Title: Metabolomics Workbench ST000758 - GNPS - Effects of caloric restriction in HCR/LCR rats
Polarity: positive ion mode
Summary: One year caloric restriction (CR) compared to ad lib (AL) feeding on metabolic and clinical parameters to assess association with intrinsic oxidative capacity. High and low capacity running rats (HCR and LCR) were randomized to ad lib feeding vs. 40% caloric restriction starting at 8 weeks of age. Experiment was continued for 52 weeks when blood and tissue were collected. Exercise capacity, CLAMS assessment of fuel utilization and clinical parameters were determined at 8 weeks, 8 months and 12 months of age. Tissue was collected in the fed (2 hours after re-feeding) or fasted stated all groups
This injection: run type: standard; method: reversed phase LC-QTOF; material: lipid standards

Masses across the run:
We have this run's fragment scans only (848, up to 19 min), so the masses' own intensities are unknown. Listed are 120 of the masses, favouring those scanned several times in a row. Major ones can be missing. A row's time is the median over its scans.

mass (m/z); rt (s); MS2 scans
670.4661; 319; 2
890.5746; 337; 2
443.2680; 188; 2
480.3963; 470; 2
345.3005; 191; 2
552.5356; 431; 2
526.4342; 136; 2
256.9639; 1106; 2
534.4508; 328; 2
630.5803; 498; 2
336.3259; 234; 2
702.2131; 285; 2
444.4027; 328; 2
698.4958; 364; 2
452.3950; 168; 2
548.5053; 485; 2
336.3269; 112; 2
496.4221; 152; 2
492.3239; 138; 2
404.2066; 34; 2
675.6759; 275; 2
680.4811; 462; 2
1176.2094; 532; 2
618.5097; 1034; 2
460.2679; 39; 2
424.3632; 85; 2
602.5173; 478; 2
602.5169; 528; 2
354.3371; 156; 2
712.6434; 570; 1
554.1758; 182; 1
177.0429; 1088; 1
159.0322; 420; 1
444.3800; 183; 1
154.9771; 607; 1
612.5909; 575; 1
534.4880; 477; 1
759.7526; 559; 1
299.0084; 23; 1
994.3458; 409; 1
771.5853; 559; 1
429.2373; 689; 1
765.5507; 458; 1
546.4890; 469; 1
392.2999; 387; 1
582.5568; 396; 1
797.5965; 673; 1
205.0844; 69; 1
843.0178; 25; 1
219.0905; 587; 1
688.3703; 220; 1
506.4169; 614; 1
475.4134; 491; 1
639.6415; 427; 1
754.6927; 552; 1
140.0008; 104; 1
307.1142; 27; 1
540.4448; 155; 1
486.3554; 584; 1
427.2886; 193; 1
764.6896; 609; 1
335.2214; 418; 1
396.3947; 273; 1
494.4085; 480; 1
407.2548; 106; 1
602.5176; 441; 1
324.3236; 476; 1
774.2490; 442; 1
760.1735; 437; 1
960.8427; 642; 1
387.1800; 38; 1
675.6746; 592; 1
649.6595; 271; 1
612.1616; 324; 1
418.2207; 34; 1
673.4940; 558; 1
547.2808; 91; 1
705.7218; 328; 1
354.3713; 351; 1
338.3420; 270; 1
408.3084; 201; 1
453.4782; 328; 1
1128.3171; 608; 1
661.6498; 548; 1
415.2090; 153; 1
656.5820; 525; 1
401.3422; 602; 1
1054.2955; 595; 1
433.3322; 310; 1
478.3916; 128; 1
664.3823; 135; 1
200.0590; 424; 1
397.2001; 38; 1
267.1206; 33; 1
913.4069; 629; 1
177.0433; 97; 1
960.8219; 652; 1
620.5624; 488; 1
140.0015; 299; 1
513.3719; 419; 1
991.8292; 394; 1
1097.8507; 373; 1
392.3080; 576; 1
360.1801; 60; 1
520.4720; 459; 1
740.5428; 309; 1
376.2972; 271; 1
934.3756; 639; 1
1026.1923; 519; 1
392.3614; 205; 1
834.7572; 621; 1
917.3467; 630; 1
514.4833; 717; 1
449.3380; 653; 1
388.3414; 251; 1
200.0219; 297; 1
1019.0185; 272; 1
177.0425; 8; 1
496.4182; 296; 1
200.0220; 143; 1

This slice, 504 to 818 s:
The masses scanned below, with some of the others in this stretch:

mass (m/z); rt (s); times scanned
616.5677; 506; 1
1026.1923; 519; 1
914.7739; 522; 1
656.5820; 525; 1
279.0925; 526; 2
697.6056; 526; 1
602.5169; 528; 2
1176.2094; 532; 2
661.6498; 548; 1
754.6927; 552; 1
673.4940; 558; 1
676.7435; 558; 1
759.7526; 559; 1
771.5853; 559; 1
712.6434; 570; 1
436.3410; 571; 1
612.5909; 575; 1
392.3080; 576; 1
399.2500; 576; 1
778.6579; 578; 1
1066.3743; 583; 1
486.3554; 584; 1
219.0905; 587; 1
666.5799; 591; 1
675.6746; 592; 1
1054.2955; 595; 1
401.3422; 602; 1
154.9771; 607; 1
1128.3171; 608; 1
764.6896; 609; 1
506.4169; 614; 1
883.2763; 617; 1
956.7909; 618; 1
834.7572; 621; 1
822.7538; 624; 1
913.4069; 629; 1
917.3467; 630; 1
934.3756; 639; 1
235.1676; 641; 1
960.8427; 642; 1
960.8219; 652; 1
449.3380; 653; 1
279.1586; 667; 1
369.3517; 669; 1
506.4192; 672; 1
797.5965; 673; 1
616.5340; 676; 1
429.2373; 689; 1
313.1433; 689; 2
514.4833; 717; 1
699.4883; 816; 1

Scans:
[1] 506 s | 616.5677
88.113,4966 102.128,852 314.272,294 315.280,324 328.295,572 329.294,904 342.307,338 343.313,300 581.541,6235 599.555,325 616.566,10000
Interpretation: Small ions: 102.128 C6H16N+, 88.113 C5H14N+.

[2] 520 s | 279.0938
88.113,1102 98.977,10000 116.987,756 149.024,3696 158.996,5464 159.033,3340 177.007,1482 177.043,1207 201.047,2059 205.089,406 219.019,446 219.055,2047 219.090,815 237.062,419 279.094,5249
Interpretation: The ion is C18H16OP+. Some main peaks are unassigned, so the spectrum may be mixed.

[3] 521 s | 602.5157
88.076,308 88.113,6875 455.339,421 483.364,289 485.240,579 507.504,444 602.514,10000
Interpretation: Tentative formulas, best first: C38H68NO4+ 0.37. Small ions: 88.113 C5H14N+.

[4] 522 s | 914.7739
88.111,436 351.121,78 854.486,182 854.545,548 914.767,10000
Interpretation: Best ion formula, uncertain: C57H102NO7+. What was isolated is the M+2 isotope of that ion.

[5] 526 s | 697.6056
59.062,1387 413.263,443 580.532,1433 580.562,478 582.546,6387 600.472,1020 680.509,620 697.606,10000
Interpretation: Reads as inorganic or metal-containing ion.

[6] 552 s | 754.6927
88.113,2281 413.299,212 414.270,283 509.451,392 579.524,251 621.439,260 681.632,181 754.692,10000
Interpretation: The ion is C46H92NO6+. This scan alone may not settle the call.

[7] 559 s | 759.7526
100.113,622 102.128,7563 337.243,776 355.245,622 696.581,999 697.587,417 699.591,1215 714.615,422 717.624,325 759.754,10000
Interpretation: Small ions: 102.128 C6H16N+, 100.113 C6H14N+.

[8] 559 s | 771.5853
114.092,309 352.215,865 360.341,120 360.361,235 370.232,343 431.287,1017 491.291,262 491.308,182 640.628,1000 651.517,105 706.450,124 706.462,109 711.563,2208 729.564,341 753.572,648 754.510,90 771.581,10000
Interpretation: Neutral losses: C2H4O2 to 711.563. Small ions: 114.092 C6H12NO+.

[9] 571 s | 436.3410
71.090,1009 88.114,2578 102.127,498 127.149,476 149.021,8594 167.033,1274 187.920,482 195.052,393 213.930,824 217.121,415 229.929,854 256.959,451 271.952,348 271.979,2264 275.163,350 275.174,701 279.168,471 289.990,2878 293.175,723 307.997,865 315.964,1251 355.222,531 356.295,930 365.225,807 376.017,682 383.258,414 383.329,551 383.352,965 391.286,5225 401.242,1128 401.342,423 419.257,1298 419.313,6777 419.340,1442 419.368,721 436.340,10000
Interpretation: Small ions: 127.149 C9H19+, 102.127 C6H16N+.

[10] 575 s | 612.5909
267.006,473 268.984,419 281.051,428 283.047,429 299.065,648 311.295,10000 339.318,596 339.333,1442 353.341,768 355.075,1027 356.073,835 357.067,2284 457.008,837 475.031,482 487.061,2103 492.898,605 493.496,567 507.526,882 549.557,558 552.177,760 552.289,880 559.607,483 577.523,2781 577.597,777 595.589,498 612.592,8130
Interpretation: Peaks explained: 493.496 C33H65O2+, 353.341 C23H45O2+, 311.295 C20H39O2+. Best ion formula, uncertain: C38H78NO4+.
Possible structures for C38H74O4 [M+NH4]+ (probability):
- Glycol distearate, CCCCCCCCCCCCCCCCCC(=O)OCCOC(=O)CCCCCCCCCCCCCCCCC: 0.46
- ethyl 12-octadecanoyloxyoctadecanoate, CCCCCCCCCCCCCCCCCC(=O)OC(CCCCCC)CCCCCCCCCCC(=O)OCC: 0.12
- none of these: 0.42

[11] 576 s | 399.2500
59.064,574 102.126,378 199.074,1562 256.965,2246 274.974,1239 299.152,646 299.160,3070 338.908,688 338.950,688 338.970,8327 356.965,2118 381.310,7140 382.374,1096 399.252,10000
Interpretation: Best ion formula, uncertain: C18H40O7P+. This spectrum alone may not be enough to confirm it.

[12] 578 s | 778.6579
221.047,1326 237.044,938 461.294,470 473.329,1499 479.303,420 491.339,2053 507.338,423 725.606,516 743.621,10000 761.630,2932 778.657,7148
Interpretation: Neutral losses: NH3 to 761.630, H2O + NH3 to 743.621.

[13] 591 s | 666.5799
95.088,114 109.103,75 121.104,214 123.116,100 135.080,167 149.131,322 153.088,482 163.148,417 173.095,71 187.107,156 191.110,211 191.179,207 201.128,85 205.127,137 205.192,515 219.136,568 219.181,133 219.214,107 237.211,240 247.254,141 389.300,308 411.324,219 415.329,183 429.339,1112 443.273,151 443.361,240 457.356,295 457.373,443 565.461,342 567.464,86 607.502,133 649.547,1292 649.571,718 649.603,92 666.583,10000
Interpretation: Best ion formula, uncertain: C44H76NO3+. This scan alone may not settle the call.

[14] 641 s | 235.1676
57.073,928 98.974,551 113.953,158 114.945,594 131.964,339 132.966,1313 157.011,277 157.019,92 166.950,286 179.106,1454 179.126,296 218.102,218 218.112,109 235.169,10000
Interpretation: Best ion formula, uncertain: C15H23O2+. This spectrum alone may not be enough to confirm it.

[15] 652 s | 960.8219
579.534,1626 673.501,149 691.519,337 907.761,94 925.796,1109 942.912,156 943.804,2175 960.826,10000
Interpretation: Best ion formula, uncertain: C57H111NNaO8+. This ion alone may not settle the call.

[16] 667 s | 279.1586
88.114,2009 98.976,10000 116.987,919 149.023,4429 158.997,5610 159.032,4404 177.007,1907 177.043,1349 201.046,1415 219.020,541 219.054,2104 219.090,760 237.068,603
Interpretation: Probably not a sample metabolite as such: calcium adduct ion, CaC10H27N2O4+.

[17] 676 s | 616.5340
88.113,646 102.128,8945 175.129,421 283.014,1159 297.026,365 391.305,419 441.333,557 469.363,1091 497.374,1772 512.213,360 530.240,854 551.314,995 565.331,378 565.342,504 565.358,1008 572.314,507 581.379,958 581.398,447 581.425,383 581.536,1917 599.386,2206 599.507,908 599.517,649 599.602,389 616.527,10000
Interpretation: Neutral losses: NH3 to 599.507. Small ions: 102.128 C6H16N+, 88.113 C5H14N+.

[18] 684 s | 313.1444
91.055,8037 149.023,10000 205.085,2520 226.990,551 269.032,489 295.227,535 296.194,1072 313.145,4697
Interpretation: Likely Benzyl butyl phthalate, CCCCOC(=O)c1ccccc1C(=O)OCc1ccccc1 or a close isomer (C19H20O4, [M+H]+). This scan alone may not settle the call.

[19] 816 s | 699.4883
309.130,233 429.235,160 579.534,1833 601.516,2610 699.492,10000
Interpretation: Fragments: 601.516 C37H70NaO4+, 579.534 C35H72NaO4+. C37H73NaO8P+; most likely C37H73O8P as [M+Na]+. No structure assigned. Class: Glycerophospholipids.

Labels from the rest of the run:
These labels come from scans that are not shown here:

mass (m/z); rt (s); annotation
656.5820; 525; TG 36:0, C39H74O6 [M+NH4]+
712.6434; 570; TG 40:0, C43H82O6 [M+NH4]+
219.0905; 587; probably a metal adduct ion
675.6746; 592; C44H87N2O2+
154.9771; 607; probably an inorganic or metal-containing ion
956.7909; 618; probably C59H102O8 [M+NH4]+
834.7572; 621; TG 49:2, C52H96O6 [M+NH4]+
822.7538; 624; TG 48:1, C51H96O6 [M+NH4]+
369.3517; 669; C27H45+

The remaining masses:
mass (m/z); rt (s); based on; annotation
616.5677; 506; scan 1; no label
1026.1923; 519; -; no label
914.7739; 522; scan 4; perhaps an isotope peak of C57H102NO7+
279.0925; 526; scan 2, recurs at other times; probably C18H16OP+ (the spectrum may be mixed) (perhaps background, or a peak's tail)
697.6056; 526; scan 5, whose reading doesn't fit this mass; no label
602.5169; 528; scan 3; no label
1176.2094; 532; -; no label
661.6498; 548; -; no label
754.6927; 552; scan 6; probably C46H92NO6+
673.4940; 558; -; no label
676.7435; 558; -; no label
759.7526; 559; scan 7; no label
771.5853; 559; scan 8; no label
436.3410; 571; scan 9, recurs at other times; no label (perhaps background, or a peak's tail)
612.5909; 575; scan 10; tentatively C38H78NO4+
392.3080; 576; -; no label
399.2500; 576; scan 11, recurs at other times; tentatively C18H40O7P+ (perhaps background, or a peak's tail)
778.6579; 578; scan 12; no label
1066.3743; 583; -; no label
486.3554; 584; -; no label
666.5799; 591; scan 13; tentatively C44H76NO3+
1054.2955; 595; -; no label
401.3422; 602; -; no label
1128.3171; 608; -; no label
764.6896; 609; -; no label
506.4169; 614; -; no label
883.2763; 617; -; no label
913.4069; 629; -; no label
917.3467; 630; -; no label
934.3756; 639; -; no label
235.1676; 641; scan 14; tentatively C15H23O2+
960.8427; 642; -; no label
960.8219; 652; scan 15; tentatively C57H111NNaO8+
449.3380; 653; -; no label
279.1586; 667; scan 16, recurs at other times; probably a calcium adduct ion (perhaps background, or a peak's tail)
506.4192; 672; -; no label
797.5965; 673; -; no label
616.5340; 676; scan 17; no label
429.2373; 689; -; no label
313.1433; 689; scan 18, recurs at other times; likely Benzyl butyl phthalate or an isomer, C19H20O4 [M+H]+, usually a lab contaminant (perhaps background, or a peak's tail)
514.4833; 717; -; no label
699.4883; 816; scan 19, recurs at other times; probably C37H73O8P [M+Na]+ (perhaps background, or a peak's tail)